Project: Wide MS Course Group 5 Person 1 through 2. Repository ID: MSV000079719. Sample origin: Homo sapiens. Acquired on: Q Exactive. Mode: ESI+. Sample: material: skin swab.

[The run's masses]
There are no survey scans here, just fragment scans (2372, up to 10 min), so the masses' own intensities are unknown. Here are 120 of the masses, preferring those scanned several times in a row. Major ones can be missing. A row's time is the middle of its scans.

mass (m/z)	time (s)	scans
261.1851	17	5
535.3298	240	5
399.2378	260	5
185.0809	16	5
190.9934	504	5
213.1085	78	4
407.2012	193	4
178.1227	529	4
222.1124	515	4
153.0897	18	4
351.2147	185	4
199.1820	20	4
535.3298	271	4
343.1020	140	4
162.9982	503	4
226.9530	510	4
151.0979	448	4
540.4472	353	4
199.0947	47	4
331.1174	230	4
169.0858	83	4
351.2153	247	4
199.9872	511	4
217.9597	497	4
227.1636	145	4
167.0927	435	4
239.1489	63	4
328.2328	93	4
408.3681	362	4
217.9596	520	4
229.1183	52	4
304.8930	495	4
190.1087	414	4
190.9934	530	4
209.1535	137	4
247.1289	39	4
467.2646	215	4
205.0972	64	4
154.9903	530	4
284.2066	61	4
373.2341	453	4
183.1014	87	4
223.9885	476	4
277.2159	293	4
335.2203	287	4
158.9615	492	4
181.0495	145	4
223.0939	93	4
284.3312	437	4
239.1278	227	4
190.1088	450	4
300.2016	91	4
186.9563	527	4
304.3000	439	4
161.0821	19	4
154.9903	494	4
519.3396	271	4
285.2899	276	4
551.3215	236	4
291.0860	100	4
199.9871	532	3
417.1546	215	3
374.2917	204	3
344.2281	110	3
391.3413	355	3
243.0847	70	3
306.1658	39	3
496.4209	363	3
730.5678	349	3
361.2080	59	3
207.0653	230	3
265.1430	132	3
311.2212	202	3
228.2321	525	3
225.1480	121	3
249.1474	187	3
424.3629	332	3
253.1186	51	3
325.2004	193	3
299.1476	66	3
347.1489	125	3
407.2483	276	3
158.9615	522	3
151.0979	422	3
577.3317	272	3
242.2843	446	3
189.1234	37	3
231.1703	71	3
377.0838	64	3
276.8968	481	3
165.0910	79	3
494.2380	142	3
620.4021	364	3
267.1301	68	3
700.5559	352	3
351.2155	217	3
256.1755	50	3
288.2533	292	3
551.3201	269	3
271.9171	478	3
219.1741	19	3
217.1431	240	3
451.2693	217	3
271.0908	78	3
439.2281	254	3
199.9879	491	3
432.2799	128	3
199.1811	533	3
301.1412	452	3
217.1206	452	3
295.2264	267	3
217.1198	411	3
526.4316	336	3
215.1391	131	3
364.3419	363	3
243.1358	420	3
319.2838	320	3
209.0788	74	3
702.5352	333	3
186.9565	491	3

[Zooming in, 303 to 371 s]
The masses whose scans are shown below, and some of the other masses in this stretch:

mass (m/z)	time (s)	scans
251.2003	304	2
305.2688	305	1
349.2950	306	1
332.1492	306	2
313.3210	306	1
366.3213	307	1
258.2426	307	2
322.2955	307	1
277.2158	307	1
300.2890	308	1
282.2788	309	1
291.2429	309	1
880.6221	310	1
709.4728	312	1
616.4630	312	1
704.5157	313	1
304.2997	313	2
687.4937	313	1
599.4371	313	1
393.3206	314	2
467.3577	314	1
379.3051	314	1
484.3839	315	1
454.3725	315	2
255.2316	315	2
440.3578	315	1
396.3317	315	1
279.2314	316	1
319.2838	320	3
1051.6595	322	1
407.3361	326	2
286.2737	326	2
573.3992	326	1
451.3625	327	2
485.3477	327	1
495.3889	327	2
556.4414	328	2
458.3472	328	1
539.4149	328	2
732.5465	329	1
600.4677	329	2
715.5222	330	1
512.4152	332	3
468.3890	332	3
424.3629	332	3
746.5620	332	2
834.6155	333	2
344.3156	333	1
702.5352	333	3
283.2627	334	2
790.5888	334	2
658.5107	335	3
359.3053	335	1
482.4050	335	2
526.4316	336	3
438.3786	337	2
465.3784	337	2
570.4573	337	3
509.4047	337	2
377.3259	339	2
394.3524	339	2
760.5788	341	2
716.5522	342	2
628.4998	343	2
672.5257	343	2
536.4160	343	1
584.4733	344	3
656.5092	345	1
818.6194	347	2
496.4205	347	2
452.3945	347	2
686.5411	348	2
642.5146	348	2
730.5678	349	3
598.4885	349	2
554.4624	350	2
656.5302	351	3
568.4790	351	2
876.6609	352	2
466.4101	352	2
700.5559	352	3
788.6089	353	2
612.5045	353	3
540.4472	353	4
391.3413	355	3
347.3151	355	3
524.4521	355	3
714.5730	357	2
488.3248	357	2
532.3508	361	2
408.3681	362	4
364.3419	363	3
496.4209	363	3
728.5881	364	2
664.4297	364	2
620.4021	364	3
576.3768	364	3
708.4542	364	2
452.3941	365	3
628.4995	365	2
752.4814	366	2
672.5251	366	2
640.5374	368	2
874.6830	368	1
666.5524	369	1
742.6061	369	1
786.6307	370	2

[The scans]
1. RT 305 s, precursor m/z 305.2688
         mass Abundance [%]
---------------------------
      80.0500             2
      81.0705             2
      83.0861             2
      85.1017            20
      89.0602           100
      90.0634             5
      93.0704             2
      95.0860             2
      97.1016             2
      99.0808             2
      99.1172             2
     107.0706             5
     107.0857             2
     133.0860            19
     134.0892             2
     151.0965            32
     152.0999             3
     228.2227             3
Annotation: Likely 2-[2-(2-undecoxyethoxy)ethoxy]ethanol, CCCCCCCCCCCOCCOCCOCCO or a close isomer (C17H36O4, [M+H]+). Likely class: Organooxygen compounds.
Annotated peaks:
  151.0965: C6H15O4+
  107.0706: C4H11O3+
  85.1017: C6H13+

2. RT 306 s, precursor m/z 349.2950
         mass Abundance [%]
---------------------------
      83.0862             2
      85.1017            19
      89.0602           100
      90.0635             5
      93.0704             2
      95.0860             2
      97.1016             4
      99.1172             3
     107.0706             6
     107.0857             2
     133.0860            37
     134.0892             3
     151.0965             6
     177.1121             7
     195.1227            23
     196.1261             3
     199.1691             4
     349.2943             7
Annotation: Ion C19H41O5+, likely [M+H]+ of C19H40O5; structure open. Likely class: Organooxygen compounds.
Annotated peaks:
  349.2943: C19H41O5+ (precursor)
  195.1227: C8H19O5+
  151.0965: C6H15O4+
  107.0706: C4H11O3+
  85.1017: C6H13+

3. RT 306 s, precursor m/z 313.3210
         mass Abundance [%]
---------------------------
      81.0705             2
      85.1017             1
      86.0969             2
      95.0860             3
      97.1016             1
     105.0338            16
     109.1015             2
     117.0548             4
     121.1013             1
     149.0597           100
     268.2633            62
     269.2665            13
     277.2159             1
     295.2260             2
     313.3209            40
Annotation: Best ion formula, uncertain: C19H41N2O+.

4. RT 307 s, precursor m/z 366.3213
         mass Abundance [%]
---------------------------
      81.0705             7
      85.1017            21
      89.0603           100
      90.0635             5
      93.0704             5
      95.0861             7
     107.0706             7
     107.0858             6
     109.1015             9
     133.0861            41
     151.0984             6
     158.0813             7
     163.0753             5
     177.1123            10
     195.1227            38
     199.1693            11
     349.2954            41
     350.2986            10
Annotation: Elutes with scan 2, and together they fit one molecule, C19H40O5, as [M+H]+ there and [M+NH4]+ here. [M+NH4]+ of C19H40O5; a weak lead is 2-[2-[2-(2-undecoxyethoxy)ethoxy]ethoxy]ethanol, CCCCCCCCCCCOCCOCCOCCOCCO or something close to it. Likely class: Organooxygen compounds.
Annotated peaks:
  349.2954: C19H41O5+ (loss of NH3)
  199.1693: C12H23O2+
  195.1227: C8H19O5+
  109.1015: C8H13+
  107.0858: C8H11+
  107.0706: C4H11O3+
  95.0861: C7H11+
  93.0704: C7H9+
  85.1017: C6H13+
  81.0705: C6H9+
Possible structures for C19H40O5 [M+NH4]+ (probability):
  2-[2-[2-(2-undecoxyethoxy)ethoxy]ethoxy]ethanol, CCCCCCCCCCCOCCOCCOCCOCCO (26%)
  something else (74%)

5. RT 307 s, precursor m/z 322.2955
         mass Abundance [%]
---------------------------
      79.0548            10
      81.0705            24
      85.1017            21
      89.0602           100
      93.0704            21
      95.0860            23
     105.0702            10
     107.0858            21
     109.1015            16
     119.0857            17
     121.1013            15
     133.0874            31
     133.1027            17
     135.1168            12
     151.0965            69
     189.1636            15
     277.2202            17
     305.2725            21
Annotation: Appears at about the same time as scan 1, and together they fit one molecule, C17H36O4, as [M+H]+ there and [M+NH4]+ here. The ion is then C17H40NO4+.
Annotated peaks:
  151.0965: C6H15O4+
  135.1168: C10H15+
  121.1013: C9H13+
  119.0857: C9H11+
  109.1015: C8H13+
  107.0858: C8H11+
  105.0702: C8H9+
  95.0860: C7H11+
  93.0704: C7H9+
  85.1017: C6H13+
  81.0705: C6H9+
  79.0548: C6H7+
Possible structures for C17H36O4 [M+NH4]+ (probability):
  2-[2-(2-undecoxyethoxy)ethoxy]ethanol, CCCCCCCCCCCOCCOCCOCCO (47%)
  something else (53%)

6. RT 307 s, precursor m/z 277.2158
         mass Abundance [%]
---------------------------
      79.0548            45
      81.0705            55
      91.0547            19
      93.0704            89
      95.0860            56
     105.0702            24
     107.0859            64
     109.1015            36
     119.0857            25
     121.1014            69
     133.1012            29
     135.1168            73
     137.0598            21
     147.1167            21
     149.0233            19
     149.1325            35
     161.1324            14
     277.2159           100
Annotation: Ion formula C18H29O2+; adduct and structure open.
Annotated peaks:
  277.2159: C18H29O2+ (precursor)
  161.1324: C12H17+
  149.1325: C11H17+
  147.1167: C11H15+
  137.0598: C8H9O2+
  135.1168: C10H15+
  133.1012: C10H13+
  121.1014: C9H13+
  119.0857: C9H11+
  109.1015: C8H13+
  107.0859: C8H11+
  105.0702: C8H9+
  95.0860: C7H11+
  93.0704: C7H9+
  91.0547: C7H7+
  81.0705: C6H9+
  79.0548: C6H7+

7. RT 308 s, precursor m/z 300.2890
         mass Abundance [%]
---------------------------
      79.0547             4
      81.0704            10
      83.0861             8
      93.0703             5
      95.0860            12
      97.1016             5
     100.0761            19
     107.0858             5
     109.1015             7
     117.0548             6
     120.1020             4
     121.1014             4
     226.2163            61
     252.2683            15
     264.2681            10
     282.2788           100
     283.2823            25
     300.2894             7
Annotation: Ion C18H38NO2+, likely [M+H]+ of C18H37NO2; structure open.
Annotated peaks:
  300.2894: C18H38NO2+ (precursor)
  282.2788: C18H36NO+ (loss of H2O)
  264.2681: C18H34N+ (loss of 2 H2O)
  252.2683: C17H34N+ (loss of CH4O2)
  226.2163: C14H28NO+ (loss of C4H10O)
  121.1014: C9H13+
  120.1020: C5H14NO2+
  109.1015: C8H13+
  107.0858: C8H11+
  100.0761: C5H10NO+
  97.1016: C7H13+
  95.0860: C7H11+
  93.0703: C7H9+
  83.0861: C6H11+
  81.0704: C6H9+

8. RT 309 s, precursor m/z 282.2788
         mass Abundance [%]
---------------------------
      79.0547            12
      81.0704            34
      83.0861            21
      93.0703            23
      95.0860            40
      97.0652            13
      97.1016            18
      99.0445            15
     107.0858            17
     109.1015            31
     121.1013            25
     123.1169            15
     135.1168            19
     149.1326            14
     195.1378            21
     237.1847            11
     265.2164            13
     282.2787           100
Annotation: Ion formula C18H36NO+; adduct and structure open.
Annotated peaks:
  282.2787: C18H36NO+ (precursor)
  149.1326: C11H17+
  135.1168: C10H15+
  123.1169: C9H15+
  121.1013: C9H13+
  109.1015: C8H13+
  107.0858: C8H11+
  97.1016: C7H13+
  97.0652: C6H9O+
  95.0860: C7H11+
  93.0703: C7H9+
  83.0861: C6H11+
  81.0704: C6H9+
  79.0547: C6H7+

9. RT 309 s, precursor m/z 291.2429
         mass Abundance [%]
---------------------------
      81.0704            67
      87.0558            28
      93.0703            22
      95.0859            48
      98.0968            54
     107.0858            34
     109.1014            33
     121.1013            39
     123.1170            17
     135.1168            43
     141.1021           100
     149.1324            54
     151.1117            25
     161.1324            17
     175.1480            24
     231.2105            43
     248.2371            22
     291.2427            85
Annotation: Best ion formula, uncertain: C18H31N2O+.
Annotated peaks:
  291.2427: C18H31N2O+ (precursor)
  248.2371: C17H30N+ (loss of HNCO)
  231.2105: C17H27+ (loss of CH4N2O)
  175.1480: C13H19+
  161.1324: C12H17+
  151.1117: C10H15O+
  149.1324: C11H17+
  141.1021: C7H13N2O+
  135.1168: C10H15+
  123.1170: C9H15+
  121.1013: C9H13+
  109.1014: C8H13+
  107.0858: C8H11+
  98.0968: C6H12N+
  95.0859: C7H11+
  93.0703: C7H9+
  87.0558: C3H7N2O+
  81.0704: C6H9+

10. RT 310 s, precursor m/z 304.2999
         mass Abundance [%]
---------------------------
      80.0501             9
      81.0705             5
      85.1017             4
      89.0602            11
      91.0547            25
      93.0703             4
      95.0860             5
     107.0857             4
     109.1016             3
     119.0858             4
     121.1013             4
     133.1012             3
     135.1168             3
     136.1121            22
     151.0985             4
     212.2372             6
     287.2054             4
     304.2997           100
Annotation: Best ion formula, uncertain: C21H38N+.
Annotated peaks:
  304.2997: C21H38N+ (precursor)
  212.2372: C14H30N+ (loss of C7H8)
  136.1121: C9H14N+
  135.1168: C10H15+
  133.1012: C10H13+
  121.1013: C9H13+
  119.0858: C9H11+
  109.1016: C8H13+
  107.0857: C8H11+
  95.0860: C7H11+
  93.0703: C7H9+
  91.0547: C7H7+
  85.1017: C6H13+
  81.0705: C6H9+
  80.0501: C5H6N+

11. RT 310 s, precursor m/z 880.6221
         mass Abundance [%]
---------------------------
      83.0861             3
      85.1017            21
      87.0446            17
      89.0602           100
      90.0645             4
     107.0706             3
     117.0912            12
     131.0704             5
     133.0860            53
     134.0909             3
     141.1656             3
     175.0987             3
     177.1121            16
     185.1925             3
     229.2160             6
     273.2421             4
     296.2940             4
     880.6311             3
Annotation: Ion C42H90NO17+, likely [M+NH4]+ of C42H86O17; structure open. Likely class: Organooxygen compounds.
Annotated peaks:
  880.6311: C42H90NO17+ (precursor)
  273.2421: C16H33O3+
  229.2160: C14H29O2+
  177.1121: C8H17O4+
  133.0860: C6H13O3+
  131.0704: C6H11O3+
  117.0912: C6H13O2+
  89.0602: C4H9O2+
  87.0446: C4H7O2+
  85.1017: C6H13+

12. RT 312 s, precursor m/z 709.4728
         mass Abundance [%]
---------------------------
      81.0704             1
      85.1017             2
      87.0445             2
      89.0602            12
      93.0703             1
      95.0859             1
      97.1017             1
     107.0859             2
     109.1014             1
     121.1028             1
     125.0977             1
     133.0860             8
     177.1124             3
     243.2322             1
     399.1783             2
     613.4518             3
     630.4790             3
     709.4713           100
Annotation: Ion C34H70NaO13+, likely [M+Na]+ of C34H70O13; structure open. Likely class: Organooxygen compounds. Another ion of the same compound would help confirm this.
Annotated peaks:
  709.4713: C34H70NaO13+ (precursor)
  613.4518: C31H65O11+ (loss of C3H5NaO2)
  243.2322: C15H31O2+
  177.1124: C8H17O4+
  133.0860: C6H13O3+
  109.1014: C8H13+
  107.0859: C8H11+
  97.1017: C7H13+
  95.0859: C7H11+
  93.0703: C7H9+
  89.0602: C4H9O2+
  87.0445: C4H7O2+
  85.1017: C6H13+
  81.0704: C6H9+

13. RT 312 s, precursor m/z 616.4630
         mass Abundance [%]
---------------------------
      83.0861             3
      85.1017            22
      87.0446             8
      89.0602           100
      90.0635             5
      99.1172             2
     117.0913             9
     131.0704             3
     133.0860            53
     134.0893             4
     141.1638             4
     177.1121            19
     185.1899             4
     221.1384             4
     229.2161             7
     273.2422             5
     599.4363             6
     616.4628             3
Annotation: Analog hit: Polidocanol | CCCCCCCCCCCCOCCOCCOCCOCCOCCOCCOCCOCCOCCO | [M+NH4]+ | delta +15.9949 | +O. So [M+NH4]+ of C30H62O11. Probably an extra oxygen (hydroxylated or oxidized form); the site is not known. The link is tentative.
Annotated peaks:
  616.4628: C30H66NO11+ (precursor)
  599.4363: C30H63O11+ (loss of NH3)
  273.2422: C16H33O3+
  229.2161: C14H29O2+
  221.1384: C10H21O5+
  185.1899: C12H25O+
  177.1121: C8H17O4+
  133.0860: C6H13O3+
  131.0704: C6H11O3+
  117.0913: C6H13O2+
  99.1172: C7H15+
  89.0602: C4H9O2+
  87.0446: C4H7O2+
  85.1017: C6H13+
  83.0861: C6H11+

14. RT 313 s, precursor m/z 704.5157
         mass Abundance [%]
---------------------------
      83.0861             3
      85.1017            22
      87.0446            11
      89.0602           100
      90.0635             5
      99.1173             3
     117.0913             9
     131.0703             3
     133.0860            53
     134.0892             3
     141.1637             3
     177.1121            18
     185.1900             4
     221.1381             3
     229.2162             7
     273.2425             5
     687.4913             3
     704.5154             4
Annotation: Appears at about the same time as scan 12, and together they fit one molecule, C34H70O13, as [M+Na]+ there and [M+NH4]+ here. [M+NH4]+ of C34H70O13; a weak lead is CCCCCCCCCCOCCOCCOCCOCCOCCOCCOCCOCCOCCOCCOCCOCCO or something close to it. Likely class: Organooxygen compounds.
Annotated peaks:
  704.5154: C34H74NO13+ (precursor)
  273.2425: C16H33O3+
  229.2162: C14H29O2+
  177.1121: C8H17O4+
  133.0860: C6H13O3+
  117.0913: C6H13O2+
  89.0602: C4H9O2+
  87.0446: C4H7O2+
  85.1017: C6H13+

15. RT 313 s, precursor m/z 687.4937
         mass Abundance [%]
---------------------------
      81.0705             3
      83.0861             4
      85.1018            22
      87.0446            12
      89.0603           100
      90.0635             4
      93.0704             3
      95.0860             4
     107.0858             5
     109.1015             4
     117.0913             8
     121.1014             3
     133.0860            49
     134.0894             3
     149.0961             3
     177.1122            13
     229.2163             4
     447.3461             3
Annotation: Small ions: 133.0860 C6H13O3+, 117.0913 C6H13O2+, 107.0858 C8H11+, 89.0603 C4H9O2+, 87.0446 C4H7O2+, 85.1018 C6H13+. Commonly read as 133.0860 (polyethylene glycol unit), 89.0603 (polyethylene glycol unit), though other structures fit. Ranked ion formulas (unconfirmed): C38H72O8P+ 0.42. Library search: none.

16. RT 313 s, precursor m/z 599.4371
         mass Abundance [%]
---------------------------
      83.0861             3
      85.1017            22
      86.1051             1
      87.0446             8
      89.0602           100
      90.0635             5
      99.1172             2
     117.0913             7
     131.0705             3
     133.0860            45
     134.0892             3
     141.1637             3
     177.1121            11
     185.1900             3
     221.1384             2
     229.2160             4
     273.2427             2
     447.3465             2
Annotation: Comes out with scan 13, and the two masses fit one molecule, C30H62O11, as [M+NH4]+ there and [M+H]+ here. [M+H]+ of C30H62O11; a weak lead is CCCCCCCCCCOCCOCCOCCOCCOCCOCCOCCOCCOCCOCCO or something close to it. Likely class: Organooxygen compounds.
Annotated peaks:
  177.1121: C8H17O4+
  133.0860: C6H13O3+
  117.0913: C6H13O2+
  89.0602: C4H9O2+
  87.0446: C4H7O2+
  85.1017: C6H13+

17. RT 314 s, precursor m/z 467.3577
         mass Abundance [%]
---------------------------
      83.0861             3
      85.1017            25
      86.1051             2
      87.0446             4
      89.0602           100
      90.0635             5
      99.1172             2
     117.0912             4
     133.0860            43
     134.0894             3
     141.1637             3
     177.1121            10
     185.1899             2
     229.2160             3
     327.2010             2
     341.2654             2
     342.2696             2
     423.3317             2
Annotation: Ion formula C24H51O8+; adduct and structure open. Likely class: Organooxygen compounds.
Annotated peaks:
  177.1121: C8H17O4+
  133.0860: C6H13O3+
  89.0602: C4H9O2+
  85.1017: C6H13+

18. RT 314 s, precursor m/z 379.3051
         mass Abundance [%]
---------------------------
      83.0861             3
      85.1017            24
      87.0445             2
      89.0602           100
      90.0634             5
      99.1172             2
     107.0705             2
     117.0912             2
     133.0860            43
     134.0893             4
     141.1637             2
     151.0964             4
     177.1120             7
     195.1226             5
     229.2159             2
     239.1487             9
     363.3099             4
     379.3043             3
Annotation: Level 3: related to the [M+H]+ ion of Laureth-5, CCCCCCCCCCCCOCCOCCOCCOCCOCCO, with -C2H4 (-28.0313 Da). Ion C20H43O6+, neutral C20H42O6. Suggests C2H4 fewer (chain two carbons shorter). The formula is firmer than the structure.
Annotated peaks:
  379.3043: C20H43O6+ (precursor)
  239.1487: C10H23O6+
  195.1226: C8H19O5+
  177.1120: C8H17O4+
  151.0964: C6H15O4+
  141.1637: C10H21+
  133.0860: C6H13O3+
  117.0912: C6H13O2+
  99.1172: C7H15+
  89.0602: C4H9O2+
  85.1017: C6H13+
  83.0861: C6H11+

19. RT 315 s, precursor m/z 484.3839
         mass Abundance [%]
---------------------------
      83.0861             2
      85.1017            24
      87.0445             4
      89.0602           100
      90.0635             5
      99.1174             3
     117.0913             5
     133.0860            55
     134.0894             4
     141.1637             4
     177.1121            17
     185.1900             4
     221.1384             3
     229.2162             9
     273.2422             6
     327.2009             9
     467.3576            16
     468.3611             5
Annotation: [M+NH4]+ of C24H50O8; a weak lead is CCCCCCCCCCOCCOCCOCCOCCOCCOCCOCCO or something close to it. Likely class: Organooxygen compounds.
Annotated peaks:
  467.3576: C24H51O8+ (loss of NH3)
  327.2009: C14H31O8+
  229.2162: C14H29O2+
  185.1900: C12H25O+
  177.1121: C8H17O4+
  141.1637: C10H21+
  133.0860: C6H13O3+
  117.0913: C6H13O2+
  89.0602: C4H9O2+
  85.1017: C6H13+

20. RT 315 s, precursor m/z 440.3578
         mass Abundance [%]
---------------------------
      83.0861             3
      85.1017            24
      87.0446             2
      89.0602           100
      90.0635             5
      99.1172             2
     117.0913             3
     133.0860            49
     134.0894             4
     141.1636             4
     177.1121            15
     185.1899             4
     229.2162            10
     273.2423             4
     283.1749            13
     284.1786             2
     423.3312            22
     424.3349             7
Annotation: Ion C22H50NO7+, likely [M+NH4]+ of C22H46O7; structure open. Likely class: Organooxygen compounds.
Annotated peaks:
  423.3312: C22H47O7+ (loss of NH3)
  283.1749: C12H27O7+
  229.2162: C14H29O2+
  177.1121: C8H17O4+
  133.0860: C6H13O3+
  89.0602: C4H9O2+
  85.1017: C6H13+
Possible structures for C22H46O7 [M+NH4]+ (probability):
  CCCCCCCCCCOCCOCCOCCOCCOCCOCCO (45%)
  CC(C)CCCCCCCOCCOCCOCCOCCOCCOCCO (6%)
  something else (49%)

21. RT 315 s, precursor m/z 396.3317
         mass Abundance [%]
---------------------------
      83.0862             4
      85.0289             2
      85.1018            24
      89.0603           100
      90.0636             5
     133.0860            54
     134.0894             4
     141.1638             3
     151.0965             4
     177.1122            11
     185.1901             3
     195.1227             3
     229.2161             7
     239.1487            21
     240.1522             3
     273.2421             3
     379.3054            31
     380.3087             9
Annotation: Appears at about the same time as scan 18, and the two masses fit one molecule, C20H42O6, as [M+H]+ there and [M+NH4]+ here. [M+NH4]+ of C20H42O6; a weak lead is 2-[2-[2-[2-(2-decoxyethoxy)ethoxy]ethoxy]ethoxy]ethanol, CCCCCCCCCCOCCOCCOCCOCCOCCO or something close to it. Likely class: Organooxygen compounds.
Annotated peaks:
  379.3054: C20H43O6+ (loss of NH3)
  239.1487: C10H23O6+
  177.1122: C8H17O4+
  151.0965: C6H15O4+
  133.0860: C6H13O3+
  89.0603: C4H9O2+
  85.1018: C6H13+

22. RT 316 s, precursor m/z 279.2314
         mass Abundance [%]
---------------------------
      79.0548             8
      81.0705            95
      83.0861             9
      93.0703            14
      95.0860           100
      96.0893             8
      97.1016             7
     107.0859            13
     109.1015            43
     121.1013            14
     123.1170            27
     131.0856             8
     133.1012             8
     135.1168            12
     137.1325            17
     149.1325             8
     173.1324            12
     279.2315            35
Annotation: [M+H]+ of FA 18:3, C18H30O2; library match, given at the level the spectrum supports. Belongs to fatty acid.
Annotated peaks:
  279.2315: C18H31O2+ (precursor)
  149.1325: C11H17+
  137.1325: C10H17+
  135.1168: C10H15+
  133.1012: C10H13+
  131.0856: C10H11+
  123.1170: C9H15+
  121.1013: C9H13+
  109.1015: C8H13+
  107.0859: C8H11+
  97.1016: C7H13+
  95.0860: C7H11+
  93.0703: C7H9+
  83.0861: C6H11+
  81.0705: C6H9+
  79.0548: C6H7+

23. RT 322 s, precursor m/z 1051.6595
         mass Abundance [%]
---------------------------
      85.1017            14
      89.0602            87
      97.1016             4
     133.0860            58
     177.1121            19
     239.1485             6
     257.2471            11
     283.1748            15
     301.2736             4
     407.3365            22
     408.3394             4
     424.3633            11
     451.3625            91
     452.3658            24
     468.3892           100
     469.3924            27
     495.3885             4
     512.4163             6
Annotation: Small ions: 133.0860 C6H13O3+, 89.0602 C4H9O2+, 85.1017 C6H13+. Commonly read as 133.0860 (polyethylene glycol unit), 89.0602 (polyethylene glycol unit), though other structures fit. Formula: undetermined. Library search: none.

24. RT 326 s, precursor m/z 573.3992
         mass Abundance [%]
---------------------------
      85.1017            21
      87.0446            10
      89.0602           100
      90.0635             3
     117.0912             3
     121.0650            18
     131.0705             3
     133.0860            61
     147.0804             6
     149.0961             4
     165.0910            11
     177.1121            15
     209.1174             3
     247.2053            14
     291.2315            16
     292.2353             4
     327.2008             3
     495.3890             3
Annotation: [M+H]+ of C31H56O9; a weak lead is CCCCCCCCCc1ccc(OCCOCCOCCOCCOCCOCCOCCOCCO)cc1 or something close to it. Likely class: Phenol ethers.
Annotated peaks:
  291.2315: C19H31O2+
  247.2053: C17H27O+
  165.0910: C10H13O2+
  147.0804: C10H11O+
  121.0650: C8H9O+
  87.0446: C4H7O2+
  85.1017: C6H13+
Possible structures for C31H56O9 [M+H]+ (probability):
  CCCCCCCCCc1ccc(OCCOCCOCCOCCOCCOCCOCCOCCO)cc1 (25%)
  CCCCCCC(C)(C)c1ccc(OCCOCCOCCOCCOCCOCCOCCOCCO)cc1 (6%)
  CCC(C)CCC(CC)c1ccc(OCCOCCOCCOCCOCCOCCOCCOCCO)cc1 (3%)
  something else (66%)

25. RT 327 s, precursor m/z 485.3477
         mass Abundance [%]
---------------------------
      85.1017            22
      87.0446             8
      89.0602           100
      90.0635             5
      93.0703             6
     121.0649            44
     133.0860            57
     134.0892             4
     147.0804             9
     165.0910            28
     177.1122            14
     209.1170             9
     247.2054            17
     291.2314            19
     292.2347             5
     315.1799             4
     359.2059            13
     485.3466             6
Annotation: [M+H]+ of C27H48O7; a weak lead is CCCCCCCCCc1ccc(OCCOCCOCCOCCOCCOCCO)cc1 or something close to it. Likely class: Benzene and substituted derivatives.
Annotated peaks:
  485.3466: C27H49O7+ (precursor)
  359.2059: C18H31O7+
  315.1799: C16H27O6+
  291.2314: C19H31O2+
  247.2054: C17H27O+
  209.1170: C12H17O3+
  165.0910: C10H13O2+
  147.0804: C10H11O+
  121.0649: C8H9O+
  93.0703: C7H9+
  87.0446: C4H7O2+
  85.1017: C6H13+
Possible structures for C27H48O7 [M+H]+ (probability):
  CCCCCCCCCc1ccc(OCCOCCOCCOCCOCCOCCO)cc1 (12%)
  CCCCCCC(C)(C)c1ccc(OCCOCCOCCOCCOCCOCCO)cc1 (12%)
  something else (76%)

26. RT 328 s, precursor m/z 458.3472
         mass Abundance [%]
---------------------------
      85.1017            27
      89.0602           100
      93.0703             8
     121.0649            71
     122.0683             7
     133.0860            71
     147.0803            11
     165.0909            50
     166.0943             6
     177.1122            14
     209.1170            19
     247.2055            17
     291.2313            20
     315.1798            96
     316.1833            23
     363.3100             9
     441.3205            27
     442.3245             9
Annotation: Ion C25H48NO6+, likely [M+NH4]+ of C25H44O6; structure open. Likely class: Benzene and substituted derivatives.
Annotated peaks:
  441.3205: C25H45O6+ (loss of NH3)
  363.3100: C20H43O5+ (loss of C5H5NO)
  315.1798: C16H27O6+
  247.2055: C17H27O+
  209.1170: C12H17O3+
  165.0909: C10H13O2+
  147.0803: C10H11O+
  121.0649: C8H9O+
  93.0703: C7H9+
  85.1017: C6H13+
Possible structures for C25H44O6 [M+NH4]+ (probability):
  CCCCCCC(C)(C)c1ccc(OCCOCCOCCOCCOCCO)cc1 (28%)
  CCCCCCCCCc1ccc(OCCOCCOCCOCCOCCO)cc1 (14%)
  something else (58%)

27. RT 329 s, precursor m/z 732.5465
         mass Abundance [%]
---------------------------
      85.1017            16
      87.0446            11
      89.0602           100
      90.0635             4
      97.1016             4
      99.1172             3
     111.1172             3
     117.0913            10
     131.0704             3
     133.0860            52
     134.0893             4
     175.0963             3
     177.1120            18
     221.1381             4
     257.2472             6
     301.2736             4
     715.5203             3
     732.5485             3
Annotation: [M+NH4]+ of C36H74O13; a weak lead is CCCCCCCCCCCCOCCOCCOCCOCCOCCOCCOCCOCCOCCOCCOCCOCCO or something close to it. Likely class: Organooxygen compounds.
Annotated peaks:
  732.5485: C36H78NO13+ (precursor)
  257.2472: C16H33O2+
  177.1120: C8H17O4+
  133.0860: C6H13O3+
  117.0913: C6H13O2+
  89.0602: C4H9O2+
  87.0446: C4H7O2+
  85.1017: C6H13+

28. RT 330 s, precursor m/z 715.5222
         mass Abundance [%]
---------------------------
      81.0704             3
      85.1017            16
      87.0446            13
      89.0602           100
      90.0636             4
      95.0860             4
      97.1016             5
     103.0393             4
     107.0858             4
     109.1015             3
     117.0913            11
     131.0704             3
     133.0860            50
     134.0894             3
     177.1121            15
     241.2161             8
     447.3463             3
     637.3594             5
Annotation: Elutes with scan 27, and the two masses fit one molecule, C36H74O13, as [M+NH4]+ there and [M+H]+ here. Going by this scan only: Small ions: 133.0860 C6H13O3+, 117.0913 C6H13O2+, 89.0602 C4H9O2+, 87.0446 C4H7O2+, 85.1017 C6H13+. Commonly read as 133.0860 (polyethylene glycol unit), 89.0602 (polyethylene glycol unit), though other structures fit. Ranked ion formulas (unconfirmed): C36H75O13+ 0.25. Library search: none.

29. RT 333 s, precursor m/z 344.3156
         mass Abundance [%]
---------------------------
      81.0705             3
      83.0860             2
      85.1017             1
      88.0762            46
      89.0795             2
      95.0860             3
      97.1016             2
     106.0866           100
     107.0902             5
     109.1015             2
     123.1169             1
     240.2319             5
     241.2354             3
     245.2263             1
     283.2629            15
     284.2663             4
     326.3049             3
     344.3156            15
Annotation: Likely N,N-bis(2-hydroxyethyl)hexadecanamide, CCCCCCCCCCCCCCCC(=O)N(CCO)CCO or a close isomer (C20H41NO3, [M+H]+). Likely class: Fatty Acyls.
Annotated peaks:
  344.3156: C20H42NO3+ (precursor)
  283.2629: C18H35O2+ (loss of C2H7NO)
  240.2319: C15H30NO+
  106.0866: C4H12NO2+
  88.0762: C4H10NO+

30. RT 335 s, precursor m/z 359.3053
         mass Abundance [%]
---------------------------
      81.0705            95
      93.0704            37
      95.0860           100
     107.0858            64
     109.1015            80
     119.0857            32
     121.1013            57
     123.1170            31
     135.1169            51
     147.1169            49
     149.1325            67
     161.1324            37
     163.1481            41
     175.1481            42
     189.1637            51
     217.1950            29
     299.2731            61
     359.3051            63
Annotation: Ranked ion formulas (unconfirmed): C23H39N2O+ 0.72. Top candidate: [M+H]+ of C23H38N2O. Assuming C23H39N2O+: fragment formulas: 299.2731 C22H35+, 217.1950 C16H25+, 189.1637 C14H21+, 175.1481 C13H19+, 163.1481 C12H19+, 161.1324 C12H17+, 149.1325 C11H17+, 147.1169 C11H15+, 135.1169 C10H15+, 123.1170 C9H15+, 121.1013 C9H13+, 119.0857 C9H11+, 109.1015 C8H13+, 107.0858 C8H11+, 95.0860 C7H11+, 93.0704 C7H9+, 81.0705 C6H9+. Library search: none.

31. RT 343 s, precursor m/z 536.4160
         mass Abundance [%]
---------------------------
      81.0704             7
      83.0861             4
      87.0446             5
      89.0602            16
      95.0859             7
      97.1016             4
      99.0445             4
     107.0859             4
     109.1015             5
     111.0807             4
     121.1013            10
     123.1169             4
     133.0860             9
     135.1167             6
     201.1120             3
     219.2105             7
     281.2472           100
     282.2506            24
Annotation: Ion C28H58NO8+, likely [M+NH4]+ of C28H54O8; structure open.
Annotated peaks:
  281.2472: C18H33O2+
  219.2105: C16H27+
  135.1167: C10H15+
  121.1013: C9H13+
  111.0807: C7H11O+
  109.1015: C8H13+
  107.0859: C8H11+
  95.0859: C7H11+
  87.0446: C4H7O2+
  83.0861: C6H11+
  81.0704: C6H9+
Possible structures for C28H54O8 [M+NH4]+ (probability):
  CCCCCCC=CCCCCCCCC(=O)OCCOCCOCCOCCOCCOCCO (in silico) (20%)
  something else (80%)

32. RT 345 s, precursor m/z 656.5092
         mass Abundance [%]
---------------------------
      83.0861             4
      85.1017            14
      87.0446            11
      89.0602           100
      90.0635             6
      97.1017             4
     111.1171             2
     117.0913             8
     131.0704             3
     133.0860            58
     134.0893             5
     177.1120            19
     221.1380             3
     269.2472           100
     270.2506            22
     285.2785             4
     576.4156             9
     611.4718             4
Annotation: Best ion formula, uncertain: C37H70NO8+. The call may need more than this one scan.
Annotated peaks:
  269.2472: C17H33O2+
  117.0913: C6H13O2+
  97.1017: C7H13+
  87.0446: C4H7O2+
  85.1017: C6H13+
Possible structures for C37H66O8 [M+NH4]+ (probability):
  CCCCCCCCCCCCCCCC(=O)OCC(CO)OC(=O)CC=CCC1C(O)CC(O)C1C=CC(O)CCCCC (6%)
  CCCCCCCCCCCCCCCC(=O)OC(CO)COC(=O)CC=CCC1C(O)CC(O)C1C=CC(O)CCCCC (5%)
  something else (89%)

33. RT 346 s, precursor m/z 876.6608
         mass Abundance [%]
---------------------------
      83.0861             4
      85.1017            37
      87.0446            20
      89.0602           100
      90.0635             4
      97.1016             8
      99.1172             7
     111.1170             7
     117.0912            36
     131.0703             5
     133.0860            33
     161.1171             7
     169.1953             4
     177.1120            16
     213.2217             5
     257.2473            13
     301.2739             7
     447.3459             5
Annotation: [M+NH4]+ of C44H90O15; a weak lead is CCCCCCCCCCCCCCCCOCCOCCOCCOCCOCCOCCOCCOCCOCCOCCOCCOCCOCCOCCO or something close to it. Likely class: Organooxygen compounds.
Annotated peaks:
  447.3459: C28H47O4+
  301.2739: C18H37O3+
  257.2473: C16H33O2+
  213.2217: C14H29O+
  177.1120: C8H17O4+
  169.1953: C12H25+
  161.1171: C8H17O3+
  133.0860: C6H13O3+
  131.0703: C6H11O3+
  117.0912: C6H13O2+
  111.1170: C8H15+
  99.1172: C7H15+
  97.1016: C7H13+
  89.0602: C4H9O2+
  87.0446: C4H7O2+
  85.1017: C6H13+
  83.0861: C6H11+
Possible structures for C44H90O15 [M+NH4]+ (probability):
  CCCCCCCCCCCCCCCCOCCOCCOCCOCCOCCOCCOCCOCCOCCOCCOCCOCCOCCOCCO (43%)
  something else (57%)

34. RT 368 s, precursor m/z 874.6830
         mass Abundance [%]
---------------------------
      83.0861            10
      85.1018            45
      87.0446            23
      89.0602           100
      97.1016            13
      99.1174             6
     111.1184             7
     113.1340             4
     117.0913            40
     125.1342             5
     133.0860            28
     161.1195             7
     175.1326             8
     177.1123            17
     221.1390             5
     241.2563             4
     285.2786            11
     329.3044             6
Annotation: Ion C45H96NO14+, likely [M+NH4]+ of C45H92O14; structure open.
Annotated peaks:
  329.3044: C20H41O3+
  285.2786: C18H37O2+
  221.1390: C10H21O5+
  177.1123: C8H17O4+
  175.1326: C9H19O3+
  133.0860: C6H13O3+
  117.0913: C6H13O2+
  99.1174: C7H15+
  97.1016: C7H13+
  89.0602: C4H9O2+
  87.0446: C4H7O2+
  85.1018: C6H13+
  83.0861: C6H11+

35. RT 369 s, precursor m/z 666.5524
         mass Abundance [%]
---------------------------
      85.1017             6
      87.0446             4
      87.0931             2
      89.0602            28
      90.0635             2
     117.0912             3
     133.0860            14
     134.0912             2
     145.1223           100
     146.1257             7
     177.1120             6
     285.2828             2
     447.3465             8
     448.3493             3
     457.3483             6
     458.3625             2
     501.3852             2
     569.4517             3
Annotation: Best ion formula, uncertain: C36H76NO9+. Another ion of the same compound would help confirm this.
Annotated peaks:
  145.1223: C8H17O2+
  87.0446: C4H7O2+
  85.1017: C6H13+

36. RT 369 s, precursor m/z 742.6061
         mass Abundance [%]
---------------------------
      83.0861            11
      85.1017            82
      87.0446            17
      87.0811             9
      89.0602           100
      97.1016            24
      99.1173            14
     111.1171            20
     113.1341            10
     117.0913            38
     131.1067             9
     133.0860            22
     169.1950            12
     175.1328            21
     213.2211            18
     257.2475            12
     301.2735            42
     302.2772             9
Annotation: Ion C39H84NO11+, likely [M+NH4]+ of C39H80O11; structure open. Likely class: Organooxygen compounds.
Annotated peaks:
  301.2735: C18H37O3+
  257.2475: C16H33O2+
  213.2211: C14H29O+
  175.1328: C9H19O3+
  169.1950: C12H25+
  131.1067: C7H15O2+
  117.0913: C6H13O2+
  111.1171: C8H15+
  99.1173: C7H15+
  97.1016: C7H13+
  87.0811: C5H11O+
  87.0446: C4H7O2+
  85.1017: C6H13+
  83.0861: C6H11+

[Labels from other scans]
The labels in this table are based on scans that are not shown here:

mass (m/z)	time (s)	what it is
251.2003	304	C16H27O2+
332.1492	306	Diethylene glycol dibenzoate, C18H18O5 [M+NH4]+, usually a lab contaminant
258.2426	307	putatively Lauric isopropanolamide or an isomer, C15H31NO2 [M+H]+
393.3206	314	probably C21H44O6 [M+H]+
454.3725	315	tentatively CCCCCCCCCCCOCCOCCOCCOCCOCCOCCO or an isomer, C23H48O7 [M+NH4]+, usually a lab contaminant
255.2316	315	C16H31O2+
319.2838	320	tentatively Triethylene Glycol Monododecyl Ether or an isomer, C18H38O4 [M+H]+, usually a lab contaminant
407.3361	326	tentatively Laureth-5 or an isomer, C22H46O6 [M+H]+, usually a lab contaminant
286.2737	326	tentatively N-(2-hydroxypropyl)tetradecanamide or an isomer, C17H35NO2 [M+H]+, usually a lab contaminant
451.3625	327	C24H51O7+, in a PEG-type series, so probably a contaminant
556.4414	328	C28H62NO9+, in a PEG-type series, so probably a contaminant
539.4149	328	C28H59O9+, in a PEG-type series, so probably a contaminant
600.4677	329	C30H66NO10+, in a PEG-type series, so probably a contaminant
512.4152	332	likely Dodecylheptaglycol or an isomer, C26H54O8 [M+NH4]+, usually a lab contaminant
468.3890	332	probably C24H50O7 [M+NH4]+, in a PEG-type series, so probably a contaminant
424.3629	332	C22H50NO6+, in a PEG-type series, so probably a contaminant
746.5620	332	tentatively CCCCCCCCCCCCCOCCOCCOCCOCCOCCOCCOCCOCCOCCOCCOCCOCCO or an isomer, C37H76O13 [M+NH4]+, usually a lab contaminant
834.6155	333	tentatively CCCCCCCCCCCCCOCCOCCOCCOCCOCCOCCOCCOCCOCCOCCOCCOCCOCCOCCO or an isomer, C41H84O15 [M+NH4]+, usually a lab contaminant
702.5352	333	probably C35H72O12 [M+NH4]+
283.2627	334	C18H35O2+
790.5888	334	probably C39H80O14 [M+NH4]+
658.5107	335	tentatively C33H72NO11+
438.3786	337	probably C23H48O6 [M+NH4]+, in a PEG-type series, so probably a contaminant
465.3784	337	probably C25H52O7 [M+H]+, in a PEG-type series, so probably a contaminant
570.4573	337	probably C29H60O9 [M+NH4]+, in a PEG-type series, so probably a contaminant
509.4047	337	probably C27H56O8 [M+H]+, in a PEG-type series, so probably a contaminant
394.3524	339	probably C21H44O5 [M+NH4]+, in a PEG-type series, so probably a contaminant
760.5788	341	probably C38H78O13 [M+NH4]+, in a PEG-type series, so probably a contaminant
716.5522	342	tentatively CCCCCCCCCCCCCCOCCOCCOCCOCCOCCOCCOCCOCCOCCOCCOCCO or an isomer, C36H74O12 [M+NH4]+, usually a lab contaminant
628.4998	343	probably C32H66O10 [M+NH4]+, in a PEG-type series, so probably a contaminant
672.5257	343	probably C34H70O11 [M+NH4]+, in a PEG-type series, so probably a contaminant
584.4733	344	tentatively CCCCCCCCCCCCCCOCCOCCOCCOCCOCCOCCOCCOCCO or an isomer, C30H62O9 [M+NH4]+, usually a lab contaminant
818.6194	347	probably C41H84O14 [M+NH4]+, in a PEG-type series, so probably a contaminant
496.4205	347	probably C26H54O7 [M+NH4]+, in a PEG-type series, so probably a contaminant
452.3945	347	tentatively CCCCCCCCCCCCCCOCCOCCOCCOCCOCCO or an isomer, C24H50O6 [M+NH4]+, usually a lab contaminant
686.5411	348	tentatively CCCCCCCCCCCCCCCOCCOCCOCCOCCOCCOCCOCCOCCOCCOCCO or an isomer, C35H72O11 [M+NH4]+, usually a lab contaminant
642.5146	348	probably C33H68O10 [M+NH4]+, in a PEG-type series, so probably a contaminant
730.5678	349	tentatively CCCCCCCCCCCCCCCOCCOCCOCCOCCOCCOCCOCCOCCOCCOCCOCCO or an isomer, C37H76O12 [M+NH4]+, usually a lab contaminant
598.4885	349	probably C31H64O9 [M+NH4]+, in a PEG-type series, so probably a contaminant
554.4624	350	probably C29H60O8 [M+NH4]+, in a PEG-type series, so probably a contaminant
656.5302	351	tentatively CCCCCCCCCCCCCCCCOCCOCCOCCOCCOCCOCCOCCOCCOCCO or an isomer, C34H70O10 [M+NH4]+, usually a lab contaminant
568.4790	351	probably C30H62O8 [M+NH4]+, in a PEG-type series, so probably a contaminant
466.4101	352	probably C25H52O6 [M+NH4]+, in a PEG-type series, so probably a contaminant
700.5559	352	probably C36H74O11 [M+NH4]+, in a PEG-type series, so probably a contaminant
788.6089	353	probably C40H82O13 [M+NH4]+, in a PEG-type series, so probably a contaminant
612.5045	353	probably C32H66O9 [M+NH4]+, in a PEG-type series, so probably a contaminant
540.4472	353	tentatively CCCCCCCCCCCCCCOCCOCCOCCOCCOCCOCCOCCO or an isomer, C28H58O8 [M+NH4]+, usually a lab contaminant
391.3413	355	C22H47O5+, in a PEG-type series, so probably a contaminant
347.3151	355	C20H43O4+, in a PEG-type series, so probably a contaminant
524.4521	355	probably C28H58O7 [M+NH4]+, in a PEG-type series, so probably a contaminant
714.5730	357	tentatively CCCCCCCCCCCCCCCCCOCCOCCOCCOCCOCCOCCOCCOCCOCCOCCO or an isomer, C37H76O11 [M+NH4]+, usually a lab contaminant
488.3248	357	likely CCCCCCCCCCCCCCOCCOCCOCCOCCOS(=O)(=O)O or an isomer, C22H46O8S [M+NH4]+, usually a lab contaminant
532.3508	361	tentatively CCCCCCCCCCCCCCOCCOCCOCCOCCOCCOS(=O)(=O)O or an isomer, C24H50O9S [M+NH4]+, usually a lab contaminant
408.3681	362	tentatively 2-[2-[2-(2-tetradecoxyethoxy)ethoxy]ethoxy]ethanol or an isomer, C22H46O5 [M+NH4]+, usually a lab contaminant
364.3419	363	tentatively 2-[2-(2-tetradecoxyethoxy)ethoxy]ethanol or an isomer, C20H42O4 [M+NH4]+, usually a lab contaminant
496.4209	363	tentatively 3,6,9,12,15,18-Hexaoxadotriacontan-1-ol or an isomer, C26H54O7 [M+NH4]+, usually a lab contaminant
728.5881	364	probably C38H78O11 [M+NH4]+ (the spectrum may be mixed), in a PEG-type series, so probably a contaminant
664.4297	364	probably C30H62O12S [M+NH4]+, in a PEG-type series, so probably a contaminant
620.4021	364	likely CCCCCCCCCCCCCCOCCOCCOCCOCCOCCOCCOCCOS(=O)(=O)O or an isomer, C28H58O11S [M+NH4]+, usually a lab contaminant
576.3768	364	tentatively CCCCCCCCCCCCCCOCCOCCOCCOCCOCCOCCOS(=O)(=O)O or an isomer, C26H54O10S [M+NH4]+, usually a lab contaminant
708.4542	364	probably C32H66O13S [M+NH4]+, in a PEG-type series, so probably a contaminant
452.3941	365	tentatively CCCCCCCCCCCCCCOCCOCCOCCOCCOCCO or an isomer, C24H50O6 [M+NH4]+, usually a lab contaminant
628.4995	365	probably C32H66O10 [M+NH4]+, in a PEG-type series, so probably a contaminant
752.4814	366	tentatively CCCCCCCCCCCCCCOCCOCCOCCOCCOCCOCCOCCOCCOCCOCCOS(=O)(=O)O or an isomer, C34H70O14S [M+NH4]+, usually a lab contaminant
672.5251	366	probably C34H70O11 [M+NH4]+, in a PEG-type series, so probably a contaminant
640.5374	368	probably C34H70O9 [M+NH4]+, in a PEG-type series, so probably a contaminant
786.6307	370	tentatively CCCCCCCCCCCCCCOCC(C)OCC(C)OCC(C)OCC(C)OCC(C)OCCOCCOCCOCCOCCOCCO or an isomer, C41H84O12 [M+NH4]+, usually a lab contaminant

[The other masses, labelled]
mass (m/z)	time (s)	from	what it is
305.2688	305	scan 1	likely 2-[2-(2-undecoxyethoxy)ethoxy]ethanol or an isomer, C17H36O4 [M+H]+, usually a lab contaminant
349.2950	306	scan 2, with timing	probably [M+H]+ of the molecule that gives 366.3213 (C19H40O5), usually a lab contaminant
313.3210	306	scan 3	tentatively C19H41N2O+
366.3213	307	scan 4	tentatively 2-[2-[2-(2-undecoxyethoxy)ethoxy]ethoxy]ethanol or an isomer, C19H40O5 [M+NH4]+, usually a lab contaminant
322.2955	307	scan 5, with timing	probably [M+NH4]+ of the molecule that gives 305.2688 (likely 2-[2-(2-undecoxyethoxy)ethoxy]ethanol or an isomer), usually a lab contaminant
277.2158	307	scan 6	C18H29O2+
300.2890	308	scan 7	probably C18H37NO2 [M+H]+
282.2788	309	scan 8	C18H36NO+
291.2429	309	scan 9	tentatively C18H31N2O+
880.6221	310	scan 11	probably C42H86O17 [M+NH4]+
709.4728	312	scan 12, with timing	probably [M+Na]+ of the molecule that gives 704.5157 (C34H70O13), usually a lab contaminant
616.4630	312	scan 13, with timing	probably [M+NH4]+ of the molecule that gives 599.4371 (tentatively CCCCCCCCCCOCCOCCOCCOCCOCCOCCOCCOCCOCCOCCO or an isomer), usually a lab contaminant
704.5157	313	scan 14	tentatively CCCCCCCCCCOCCOCCOCCOCCOCCOCCOCCOCCOCCOCCOCCOCCO or an isomer, C34H70O13 [M+NH4]+, usually a lab contaminant
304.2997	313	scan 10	tentatively C21H38N+
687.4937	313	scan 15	unknown
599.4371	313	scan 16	tentatively CCCCCCCCCCOCCOCCOCCOCCOCCOCCOCCOCCOCCOCCO or an isomer, C30H62O11 [M+H]+, usually a lab contaminant
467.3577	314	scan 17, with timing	probably [M+H]+ of the molecule that gives 484.3839 (tentatively CCCCCCCCCCOCCOCCOCCOCCOCCOCCOCCO or an isomer), usually a lab contaminant
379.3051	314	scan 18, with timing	probably [M+H]+ of the molecule that gives 396.3317 (C20H42O6), usually a lab contaminant
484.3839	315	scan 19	tentatively CCCCCCCCCCOCCOCCOCCOCCOCCOCCOCCO or an isomer, C24H50O8 [M+NH4]+, usually a lab contaminant
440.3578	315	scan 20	probably C22H46O7 [M+NH4]+, in a PEG-type series, so probably a contaminant
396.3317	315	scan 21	tentatively 2-[2-[2-[2-(2-decoxyethoxy)ethoxy]ethoxy]ethoxy]ethanol or an isomer, C20H42O6 [M+NH4]+, usually a lab contaminant
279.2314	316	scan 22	putatively FA 18:3, C18H30O2 [M+H]+
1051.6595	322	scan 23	unknown
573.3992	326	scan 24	tentatively CCCCCCCCCc1ccc(OCCOCCOCCOCCOCCOCCOCCOCCO)cc1 or an isomer, C31H56O9 [M+H]+, usually a lab contaminant
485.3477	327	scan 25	tentatively CCCCCCCCCc1ccc(OCCOCCOCCOCCOCCOCCO)cc1 or an isomer, C27H48O7 [M+H]+, usually a lab contaminant
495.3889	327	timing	probably [M+H]+ of the molecule that gives 512.4152 (likely Dodecylheptaglycol or an isomer), usually a lab contaminant
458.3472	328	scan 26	probably C25H44O6 [M+NH4]+, in a PEG-type series, so probably a contaminant
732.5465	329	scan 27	tentatively CCCCCCCCCCCCOCCOCCOCCOCCOCCOCCOCCOCCOCCOCCOCCOCCO or an isomer, C36H74O13 [M+NH4]+, usually a lab contaminant
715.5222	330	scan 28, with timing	probably [M+H]+ of the molecule that gives 732.5465 (C36H74O13), usually a lab contaminant
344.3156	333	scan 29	likely N,N-bis(2-hydroxyethyl)hexadecanamide or an isomer, C20H41NO3 [M+H]+, usually a lab contaminant
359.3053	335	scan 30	unknown
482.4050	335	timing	probably [M+NH4]+ of the molecule that gives 465.3784 (C25H52O7), in a PEG-type series, so probably a contaminant
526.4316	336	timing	probably [M+NH4]+ of the molecule that gives 509.4047 (C27H56O8), in a PEG-type series, so probably a contaminant
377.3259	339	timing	probably [M+H]+ of the molecule that gives 394.3524 (C21H44O5), in a PEG-type series, so probably a contaminant
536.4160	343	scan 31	probably C28H54O8 [M+NH4]+, in a PEG-type series, so probably a contaminant
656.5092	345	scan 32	tentatively C37H70NO8+
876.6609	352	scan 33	tentatively CCCCCCCCCCCCCCCCOCCOCCOCCOCCOCCOCCOCCOCCOCCOCCOCCOCCOCCOCCO or an isomer, C44H90O15 [M+NH4]+, usually a lab contaminant
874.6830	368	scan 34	probably C45H92O14 [M+NH4]+
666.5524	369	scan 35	tentatively C36H76NO9+
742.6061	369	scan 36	probably C39H80O11 [M+NH4]+

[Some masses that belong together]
- At 305 s, 2 masses probably come from one molecule, likely 2-[2-(2-undecoxyethoxy)ethoxy]ethanol or an isomer (C17H36O4), usually a lab contaminant: 305.2688 [M+H]+ and 322.2955 [M+NH4]+.
- At 307 s, 2 masses probably come from one molecule, tentatively 2-[2-[2-(2-undecoxyethoxy)ethoxy]ethoxy]ethanol or an isomer (C19H40O5), usually a lab contaminant: 366.3213 [M+NH4]+ and 349.2950 [M+H]+.
- At 313 s, 2 masses probably come from one molecule, tentatively CCCCCCCCCCOCCOCCOCCOCCOCCOCCOCCOCCOCCOCCOCCOCCO or an isomer (C34H70O13), usually a lab contaminant: 704.5157 [M+NH4]+ and 709.4728 [M+Na]+.
- At 313 s, 2 masses probably come from one molecule, tentatively CCCCCCCCCCOCCOCCOCCOCCOCCOCCOCCOCCOCCOCCO or an isomer (C30H62O11), usually a lab contaminant: 599.4371 [M+H]+ and 616.4630 [M+NH4]+.
- At 315 s, 2 masses probably come from one molecule, tentatively CCCCCCCCCCOCCOCCOCCOCCOCCOCCOCCO or an isomer (C24H50O8), usually a lab contaminant: 484.3839 [M+NH4]+ and 467.3577 [M+H]+.
- At 315 s, 2 masses probably come from one molecule, tentatively 2-[2-[2-[2-(2-decoxyethoxy)ethoxy]ethoxy]ethoxy]ethanol or an isomer (C20H42O6), usually a lab contaminant: 396.3317 [M+NH4]+ and 379.3051 [M+H]+.
- At 329 s, 2 masses probably come from one molecule, tentatively CCCCCCCCCCCCOCCOCCOCCOCCOCCOCCOCCOCCOCCOCCOCCOCCO or an isomer (C36H74O13), usually a lab contaminant: 732.5465 [M+NH4]+ and 715.5222 [M+H]+.
- At 332 s, 2 masses probably come from one molecule, likely Dodecylheptaglycol or an isomer (C26H54O8), usually a lab contaminant: 512.4152 [M+NH4]+ and 495.3889 [M+H]+.
- At 337 s, 2 masses probably come from one molecule, C25H52O7, in a PEG-type series, so probably a contaminant: 465.3784 [M+H]+ and 482.4050 [M+NH4]+.
- At 337 s, 2 masses probably come from one molecule, C27H56O8, in a PEG-type series, so probably a contaminant: 509.4047 [M+H]+ and 526.4316 [M+NH4]+.
- At 339 s, 2 masses probably come from one molecule, C21H44O5, in a PEG-type series, so probably a contaminant: 394.3524 [M+NH4]+ and 377.3259 [M+H]+.